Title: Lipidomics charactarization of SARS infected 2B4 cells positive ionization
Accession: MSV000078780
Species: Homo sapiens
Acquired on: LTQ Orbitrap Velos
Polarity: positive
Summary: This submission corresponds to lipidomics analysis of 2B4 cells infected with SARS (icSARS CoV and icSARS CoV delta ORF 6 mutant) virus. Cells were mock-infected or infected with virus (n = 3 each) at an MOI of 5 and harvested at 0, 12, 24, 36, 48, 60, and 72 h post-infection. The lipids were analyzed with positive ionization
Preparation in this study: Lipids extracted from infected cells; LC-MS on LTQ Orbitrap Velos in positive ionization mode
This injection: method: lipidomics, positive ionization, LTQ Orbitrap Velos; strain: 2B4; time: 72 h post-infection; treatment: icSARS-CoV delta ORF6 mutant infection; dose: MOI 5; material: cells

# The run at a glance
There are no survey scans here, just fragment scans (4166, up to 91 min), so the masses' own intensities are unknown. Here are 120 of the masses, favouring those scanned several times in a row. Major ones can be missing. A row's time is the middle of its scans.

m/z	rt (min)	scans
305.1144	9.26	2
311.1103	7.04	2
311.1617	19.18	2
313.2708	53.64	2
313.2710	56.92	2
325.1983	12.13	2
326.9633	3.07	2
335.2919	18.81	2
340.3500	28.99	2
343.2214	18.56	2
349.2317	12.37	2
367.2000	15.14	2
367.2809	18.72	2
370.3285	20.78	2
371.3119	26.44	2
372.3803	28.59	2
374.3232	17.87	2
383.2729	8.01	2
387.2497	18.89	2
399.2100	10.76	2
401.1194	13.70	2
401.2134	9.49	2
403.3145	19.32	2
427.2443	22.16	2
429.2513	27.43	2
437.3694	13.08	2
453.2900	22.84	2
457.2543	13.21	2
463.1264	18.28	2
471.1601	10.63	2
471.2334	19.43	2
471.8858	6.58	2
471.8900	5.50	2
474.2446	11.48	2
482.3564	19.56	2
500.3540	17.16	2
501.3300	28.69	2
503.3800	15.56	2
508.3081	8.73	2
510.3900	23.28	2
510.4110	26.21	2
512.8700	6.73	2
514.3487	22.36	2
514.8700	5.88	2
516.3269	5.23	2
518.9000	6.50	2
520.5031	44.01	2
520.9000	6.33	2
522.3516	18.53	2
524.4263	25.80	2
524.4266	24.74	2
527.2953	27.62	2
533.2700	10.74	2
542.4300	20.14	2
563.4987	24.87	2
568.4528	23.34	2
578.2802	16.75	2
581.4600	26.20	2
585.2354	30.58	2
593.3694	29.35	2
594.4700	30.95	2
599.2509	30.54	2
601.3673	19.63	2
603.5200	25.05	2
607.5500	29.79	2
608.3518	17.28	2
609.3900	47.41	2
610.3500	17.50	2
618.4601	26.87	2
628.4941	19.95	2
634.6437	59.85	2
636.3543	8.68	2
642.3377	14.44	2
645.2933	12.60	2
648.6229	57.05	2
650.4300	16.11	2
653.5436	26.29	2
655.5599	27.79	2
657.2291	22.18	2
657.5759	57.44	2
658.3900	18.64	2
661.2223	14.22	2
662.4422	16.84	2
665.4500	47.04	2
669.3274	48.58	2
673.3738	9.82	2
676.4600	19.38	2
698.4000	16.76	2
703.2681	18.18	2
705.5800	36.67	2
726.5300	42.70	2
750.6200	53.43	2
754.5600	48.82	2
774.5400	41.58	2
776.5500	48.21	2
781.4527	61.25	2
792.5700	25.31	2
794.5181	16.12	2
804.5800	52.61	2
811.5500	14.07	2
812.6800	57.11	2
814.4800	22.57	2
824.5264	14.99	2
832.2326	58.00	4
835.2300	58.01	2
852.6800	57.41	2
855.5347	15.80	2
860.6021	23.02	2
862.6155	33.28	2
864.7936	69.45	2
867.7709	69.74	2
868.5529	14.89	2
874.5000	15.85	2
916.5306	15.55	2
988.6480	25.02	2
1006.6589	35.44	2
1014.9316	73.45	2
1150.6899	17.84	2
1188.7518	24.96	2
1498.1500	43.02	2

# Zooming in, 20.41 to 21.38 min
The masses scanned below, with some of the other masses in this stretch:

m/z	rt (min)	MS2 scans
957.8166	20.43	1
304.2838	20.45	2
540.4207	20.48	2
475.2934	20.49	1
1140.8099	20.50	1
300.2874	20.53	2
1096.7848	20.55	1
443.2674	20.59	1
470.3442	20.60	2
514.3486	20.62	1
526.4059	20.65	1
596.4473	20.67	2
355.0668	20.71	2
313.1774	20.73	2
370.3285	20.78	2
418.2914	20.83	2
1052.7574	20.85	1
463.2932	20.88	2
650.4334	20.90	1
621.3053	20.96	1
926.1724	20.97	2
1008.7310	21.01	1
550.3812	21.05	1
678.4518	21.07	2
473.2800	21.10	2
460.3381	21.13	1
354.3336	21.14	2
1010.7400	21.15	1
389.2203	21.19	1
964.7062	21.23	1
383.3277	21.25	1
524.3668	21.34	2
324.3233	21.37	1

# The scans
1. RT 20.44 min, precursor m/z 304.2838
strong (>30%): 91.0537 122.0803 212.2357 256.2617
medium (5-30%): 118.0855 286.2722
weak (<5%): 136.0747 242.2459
By mass alone: 122.0803 C4H12NO3+, 118.0855 C5H12NO2+, 91.0537 C7H7+.

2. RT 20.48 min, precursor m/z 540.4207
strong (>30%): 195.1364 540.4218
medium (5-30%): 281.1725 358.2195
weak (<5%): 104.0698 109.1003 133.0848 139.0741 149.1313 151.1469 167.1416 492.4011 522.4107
Best ion formula, uncertain: C31H58NO6+. Estimated probability 0.67.
Annotated peaks: 540.4218 precursor | 492.4011 C30H54NO4+ loss of CH4O2 | 358.2195 C18H32NO6+ | 281.1725 C16H25O4+ | 195.1364 C12H19O2+ | 151.1469 C11H19+ | 149.1313 C11H17+ | 139.0741 C8H11O2+ | 109.1003 C8H13+

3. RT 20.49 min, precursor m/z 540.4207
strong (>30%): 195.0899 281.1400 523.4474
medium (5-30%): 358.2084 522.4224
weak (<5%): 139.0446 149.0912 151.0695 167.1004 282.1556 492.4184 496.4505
Best ion formula, uncertain: C31H58NO6+. A better scan would help confirm this.

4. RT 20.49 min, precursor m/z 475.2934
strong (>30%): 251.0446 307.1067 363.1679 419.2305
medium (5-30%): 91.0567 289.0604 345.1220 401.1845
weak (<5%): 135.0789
Ion C28H44O4P+, likely [M+H]+ of C28H43O4P; structure open. Estimated probability 0.97. Likely class: Organic phosphoric acids and derivatives.
Candidates for C28H43O4P [M+H]+, with the chance of each: bis(2,4-ditert-butylphenyl) hydrogen phosphate, CC(C)(C)c1ccc(OP(=O)(O)Oc2ccc(C(C)(C)C)cc2C(C)(C)C)c(C(C)(C)C)c1 35% | other 65%
Annotated peaks: 419.2305 C24H36O4P+ loss of C4H8 | 363.1679 C20H28O4P+ | 307.1067 C16H20O4P+ | 251.0446 C12H12O4P+

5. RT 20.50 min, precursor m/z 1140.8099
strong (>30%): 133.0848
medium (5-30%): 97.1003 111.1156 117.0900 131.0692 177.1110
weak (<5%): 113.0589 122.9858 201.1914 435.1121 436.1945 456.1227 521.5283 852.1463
[M+NH4]+ of C56H114O21; a weak lead is Polyethylene glycol cetyl ether, CCCCCCCCCCCCCCCCOCCOCCOCCOCCOCCOCCOCCOCCOCCOCCOCCOCCOCCOCCOCCOCCOCCOCCOCCOCCO or something close to it. Estimated probability 0.52.
Annotated peaks: 177.1110 C8H17O4+ | 133.0848 C6H13O3+ | 131.0692 C6H11O3+ | 117.0900 C6H13O2+ | 113.0589 C6H9O2+ | 111.1156 C8H15+ | 97.1003 C7H13+

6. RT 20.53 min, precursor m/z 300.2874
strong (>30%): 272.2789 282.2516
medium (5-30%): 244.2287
Best ion formula, uncertain: C18H38NO2+. A better scan would help confirm this. Some main peaks are unassigned, so the spectrum may be mixed.

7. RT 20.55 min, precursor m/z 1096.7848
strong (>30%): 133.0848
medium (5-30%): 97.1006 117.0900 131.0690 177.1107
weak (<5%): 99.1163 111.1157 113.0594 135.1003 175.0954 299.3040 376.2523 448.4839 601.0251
Ion C54H114NO20+, likely [M+NH4]+ of C54H110O20; structure open. Estimated probability 0.77.
Candidates for C54H110O20 [M+NH4]+, with the chance of each: CCCCCCCCCCCCCCCCOCCOCCOCCOCCOCCOCCOCCOCCOCCOCCOCCOCCOCCOCCOCCOCCOCCOCCOCCO 45% | other 55%
Annotated peaks: 177.1107 C8H17O4+ | 175.0954 C8H15O4+ | 133.0848 C6H13O3+ | 131.0690 C6H11O3+ | 117.0900 C6H13O2+ | 97.1006 C7H13+

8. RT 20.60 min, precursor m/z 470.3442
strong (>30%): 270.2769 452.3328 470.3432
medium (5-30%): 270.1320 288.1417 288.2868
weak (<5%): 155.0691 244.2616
Best ion formula, uncertain: C26H48NO6+. A better scan would help confirm this. Estimated probability 0.67.
Annotated peaks: 470.3432 precursor | 452.3328 C26H46NO5+ loss of H2O | 288.2868 C17H38NO2+ | 288.1417 C13H22NO6+ | 270.2769 C17H36NO+ | 270.1320 C13H20NO5+

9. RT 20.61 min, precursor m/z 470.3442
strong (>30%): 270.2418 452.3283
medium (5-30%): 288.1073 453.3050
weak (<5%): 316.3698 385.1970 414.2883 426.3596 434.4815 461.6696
Best ion formula, uncertain: C26H48NO6+. A better scan would help confirm this.

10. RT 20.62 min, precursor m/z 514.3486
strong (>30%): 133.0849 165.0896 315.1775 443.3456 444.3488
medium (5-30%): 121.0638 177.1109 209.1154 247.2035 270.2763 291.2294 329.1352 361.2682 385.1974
Ion C31H48NO5+, likely [M+NH4]+ of C31H44O5; structure open.

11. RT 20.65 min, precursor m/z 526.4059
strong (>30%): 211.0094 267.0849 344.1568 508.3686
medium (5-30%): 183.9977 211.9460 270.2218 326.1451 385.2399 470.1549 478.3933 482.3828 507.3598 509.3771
Best ion formula, uncertain: C30H56NO6+. A better scan would help confirm this.

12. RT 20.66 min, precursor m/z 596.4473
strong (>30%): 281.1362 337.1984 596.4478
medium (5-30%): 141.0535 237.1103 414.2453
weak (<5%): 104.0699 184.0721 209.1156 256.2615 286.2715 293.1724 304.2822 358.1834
Formula only (level 4): C34H61NO7, [M+H]+.
Annotated peaks: 596.4478 precursor | 414.2453 C21H36NO7+ | 337.1984 C19H29O5+ | 304.2822 C17H38NO3+ | 293.1724 C17H25O4+ | 281.1362 C15H21O5+ | 237.1103 C13H17O4+ | 141.0535 C7H9O3+

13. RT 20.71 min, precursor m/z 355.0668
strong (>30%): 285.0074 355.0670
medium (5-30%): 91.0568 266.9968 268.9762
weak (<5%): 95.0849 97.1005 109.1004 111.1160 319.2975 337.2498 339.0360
Likely siloxane background ion. Estimated probability 0.95.

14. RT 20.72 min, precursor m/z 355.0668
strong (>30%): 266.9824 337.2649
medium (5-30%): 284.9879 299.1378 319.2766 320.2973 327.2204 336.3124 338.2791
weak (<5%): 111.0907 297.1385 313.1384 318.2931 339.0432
Likely siloxane background ion. A better scan would help confirm this. Estimated probability 0.93.

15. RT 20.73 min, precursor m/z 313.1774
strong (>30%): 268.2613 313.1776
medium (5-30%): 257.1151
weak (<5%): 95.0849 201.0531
Best ion formula, uncertain: C20H25O3+.

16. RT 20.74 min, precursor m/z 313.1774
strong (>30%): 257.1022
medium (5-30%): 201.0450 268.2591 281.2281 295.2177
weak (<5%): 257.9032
Best ion formula, uncertain: C20H25O3+. A better scan would help confirm this. Some main peaks are unassigned, so the spectrum may be mixed.

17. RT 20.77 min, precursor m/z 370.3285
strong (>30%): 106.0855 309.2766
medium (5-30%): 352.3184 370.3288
Likely the lipid FA 18:1 amide of diethanolamine (C22H43NO3, [M+H]+). Estimated probability 0.73.
Annotated peaks: 370.3288 precursor | 352.3184 C22H42NO2+ loss of H2O | 309.2766 C20H37O2+ loss of C2H7NO | 106.0855 C4H12NO2+

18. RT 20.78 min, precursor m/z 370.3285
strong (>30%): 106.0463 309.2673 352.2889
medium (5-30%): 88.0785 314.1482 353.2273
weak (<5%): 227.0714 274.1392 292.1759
Best ion formula, uncertain: C22H44NO3+. Some main peaks are unassigned, so the spectrum may be mixed.

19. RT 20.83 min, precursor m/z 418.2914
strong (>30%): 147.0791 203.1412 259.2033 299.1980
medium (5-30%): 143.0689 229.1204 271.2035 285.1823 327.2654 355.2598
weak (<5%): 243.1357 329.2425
Ion formula C25H40NO4+; adduct and structure open. Estimated probability 0.93.
Annotated peaks: 355.2598 C24H35O2+ loss of CH5NO2 | 327.2654 C23H35O+ loss of C2H5NO3 | 299.1980 C20H27O2+ | 285.1823 C19H25O2+ | 271.2035 C19H27O+ | 259.2033 C18H27O+ | 229.1204 C15H17O2+ | 203.1412 C14H19O+ | 147.0791 C10H11O+ | 143.0689 C7H11O3+

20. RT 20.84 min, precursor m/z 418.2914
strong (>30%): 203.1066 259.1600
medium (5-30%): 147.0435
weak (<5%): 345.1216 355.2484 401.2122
Best ion formula, uncertain: C25H40NO4+. A better scan would help confirm this.

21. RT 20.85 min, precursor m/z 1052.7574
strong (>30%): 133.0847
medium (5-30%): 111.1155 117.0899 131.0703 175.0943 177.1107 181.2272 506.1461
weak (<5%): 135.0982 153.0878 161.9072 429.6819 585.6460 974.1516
Ion C52H110NO19+, likely [M+NH4]+ of C52H106O19; structure open. Estimated probability 0.78.
Candidates for C52H106O19 [M+NH4]+, with the chance of each: CCCCCCCCCCCCCCCCOCCOCCOCCOCCOCCOCCOCCOCCOCCOCCOCCOCCOCCOCCOCCOCCOCCOCCO 45% | other 55%
Annotated peaks: 177.1107 C8H17O4+ | 175.0943 C8H15O4+ | 133.0847 C6H13O3+ | 117.0899 C6H13O2+ | 111.1155 C8H15+

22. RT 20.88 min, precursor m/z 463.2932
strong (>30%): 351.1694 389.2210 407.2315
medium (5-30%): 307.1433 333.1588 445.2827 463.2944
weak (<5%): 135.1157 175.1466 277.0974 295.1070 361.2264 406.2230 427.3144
Losses from the precursor: H2O to 445.2827, C4H8 to 407.2315. Ranked ion formulas (unconfirmed): C27H44O4P+, score 0.55. Under C27H44O4P+: fragment formulas: 445.2827 C27H42O3P+, 407.2315 C23H36O4P+, 389.2210 C23H34O3P+, 351.1694 C19H28O4P+, 333.1588 C19H26O3P+, 307.1433 C17H24O3P+.

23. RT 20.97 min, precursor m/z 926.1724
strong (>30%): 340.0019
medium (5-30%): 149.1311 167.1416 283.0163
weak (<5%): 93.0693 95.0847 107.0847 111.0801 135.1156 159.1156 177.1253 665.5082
By mass alone: 167.1416 C11H19O+, 149.1311 C11H17+.

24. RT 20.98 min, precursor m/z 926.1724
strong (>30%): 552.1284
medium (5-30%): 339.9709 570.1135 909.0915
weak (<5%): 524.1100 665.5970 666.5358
Best ion formula, uncertain: C28H47N7O20P3S+. Estimated probability 0.57.

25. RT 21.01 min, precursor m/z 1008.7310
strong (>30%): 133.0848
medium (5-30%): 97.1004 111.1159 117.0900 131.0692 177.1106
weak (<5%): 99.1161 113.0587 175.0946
[M+NH4]+ of C50H102O18; a weak lead is CCCCCCCCCCCCCCCCOCCOCCOCCOCCOCCOCCOCCOCCOCCOCCOCCOCCOCCOCCOCCOCCOCCO or something close to it. Estimated probability 0.52.
Annotated peaks: 177.1106 C8H17O4+ | 133.0848 C6H13O3+ | 131.0692 C6H11O3+ | 117.0900 C6H13O2+ | 111.1159 C8H15+ | 97.1004 C7H13+

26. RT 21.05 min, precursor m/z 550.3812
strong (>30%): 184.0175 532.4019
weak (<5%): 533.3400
Best ion formula, uncertain: C28H57NO7P+. A better scan would help confirm this.

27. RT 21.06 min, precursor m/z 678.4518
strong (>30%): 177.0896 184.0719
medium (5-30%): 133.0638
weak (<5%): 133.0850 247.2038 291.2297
Ranked ion formulas (unconfirmed): C38H64NO9+, score 0.83. Top candidate: [M+H]+ of C38H63NO9. Under C38H64NO9+: assigned ions: 291.2297 C19H31O2+, 177.0896 C11H13O2+, 133.0638 C9H9O+.

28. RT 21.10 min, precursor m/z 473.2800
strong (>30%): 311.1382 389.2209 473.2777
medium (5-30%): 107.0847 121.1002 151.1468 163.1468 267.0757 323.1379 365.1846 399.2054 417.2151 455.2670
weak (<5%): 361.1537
By mass alone: 163.1468 C12H19+, 151.1468 C11H19+, 121.1002 C9H13+, 107.0847 C8H11+.

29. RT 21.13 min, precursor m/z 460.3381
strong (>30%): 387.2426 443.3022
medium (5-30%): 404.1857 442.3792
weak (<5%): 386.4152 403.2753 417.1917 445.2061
Ion formula C28H46NO4+; adduct and structure open. A better scan would help confirm this.

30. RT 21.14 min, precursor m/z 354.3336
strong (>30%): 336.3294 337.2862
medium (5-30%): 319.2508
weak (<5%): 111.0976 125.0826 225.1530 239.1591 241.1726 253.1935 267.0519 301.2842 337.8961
Best ion formula, uncertain: C22H44NO2+. A better scan would help confirm this. Some main peaks are unassigned, so the spectrum may be mixed.

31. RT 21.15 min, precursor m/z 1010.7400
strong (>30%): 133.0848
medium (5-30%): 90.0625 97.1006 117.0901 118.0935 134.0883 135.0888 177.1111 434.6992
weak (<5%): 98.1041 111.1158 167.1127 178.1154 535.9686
Ion C50H106NO18+, likely [M+NH4]+ of C50H102O18; structure open. What was isolated is the M+2 isotope of that ion. Estimated probability 0.72.

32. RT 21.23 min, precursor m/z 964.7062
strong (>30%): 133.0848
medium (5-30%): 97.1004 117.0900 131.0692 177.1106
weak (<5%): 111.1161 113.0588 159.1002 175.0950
Ion C48H102NO17+, likely [M+NH4]+ of C48H98O17; structure open. Estimated probability 0.83. Likely class: Organooxygen compounds.
Candidates for C48H98O17 [M+NH4]+, with the chance of each: CCCCCCCCCCCCCCCCOCCOCCOCCOCCOCCOCCOCCOCCOCCOCCOCCOCCOCCOCCOCCOCCO 47% | other 53%
Annotated peaks: 177.1106 C8H17O4+ | 175.0950 C8H15O4+ | 133.0848 C6H13O3+ | 131.0692 C6H11O3+ | 117.0900 C6H13O2+ | 97.1004 C7H13+

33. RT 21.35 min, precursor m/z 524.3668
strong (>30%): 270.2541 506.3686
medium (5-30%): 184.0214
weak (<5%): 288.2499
Ion formula C26H55NO7P+; adduct and structure open. Some main peaks are unassigned, so the spectrum may be mixed.

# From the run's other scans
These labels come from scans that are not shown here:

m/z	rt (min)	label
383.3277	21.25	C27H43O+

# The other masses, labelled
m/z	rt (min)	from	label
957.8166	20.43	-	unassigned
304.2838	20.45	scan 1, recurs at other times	unassigned (perhaps background, or a peak's tail)
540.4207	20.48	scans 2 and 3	tentatively C31H58NO6+
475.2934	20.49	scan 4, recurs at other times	probably C28H43O4P [M+H]+ (perhaps background, or a peak's tail)
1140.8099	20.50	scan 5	tentatively Polyethylene glycol cetyl ether or an isomer, C56H114O21 [M+NH4]+, usually a lab contaminant
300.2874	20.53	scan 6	tentatively C18H38NO2+ (the spectrum may be mixed)
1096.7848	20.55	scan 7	probably C54H110O20 [M+NH4]+
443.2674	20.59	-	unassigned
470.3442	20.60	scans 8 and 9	tentatively C26H48NO6+
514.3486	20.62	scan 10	probably C31H44O5 [M+NH4]+
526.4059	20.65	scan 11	tentatively C30H56NO6+
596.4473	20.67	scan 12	probably C34H61NO7 [M+H]+
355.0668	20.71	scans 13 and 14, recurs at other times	probably a siloxane background ion (perhaps background, or a peak's tail)
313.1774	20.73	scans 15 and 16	tentatively C20H25O3+
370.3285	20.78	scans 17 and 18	likely FA 18:1 amide of diethanolamine, C22H43NO3 [M+H]+, usually a lab contaminant
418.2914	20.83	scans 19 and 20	C25H40NO4+
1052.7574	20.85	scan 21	probably C52H106O19 [M+NH4]+
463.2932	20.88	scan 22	unassigned
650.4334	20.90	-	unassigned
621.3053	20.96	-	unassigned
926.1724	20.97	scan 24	tentatively C28H47N7O20P3S+
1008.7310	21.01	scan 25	tentatively CCCCCCCCCCCCCCCCOCCOCCOCCOCCOCCOCCOCCOCCOCCOCCOCCOCCOCCOCCOCCOCCOCCO or an isomer, C50H102O18 [M+NH4]+, usually a lab contaminant
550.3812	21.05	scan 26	tentatively C28H57NO7P+
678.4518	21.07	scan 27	unassigned
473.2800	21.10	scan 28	unassigned
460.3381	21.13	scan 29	probably C28H46NO4+
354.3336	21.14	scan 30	tentatively C22H44NO2+ (the spectrum may be mixed)
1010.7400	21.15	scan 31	perhaps an isotope peak of C50H106NO18+
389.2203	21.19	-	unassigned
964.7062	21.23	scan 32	probably C48H98O17 [M+NH4]+
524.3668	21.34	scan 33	probably C26H55NO7P+ (the spectrum may be mixed)
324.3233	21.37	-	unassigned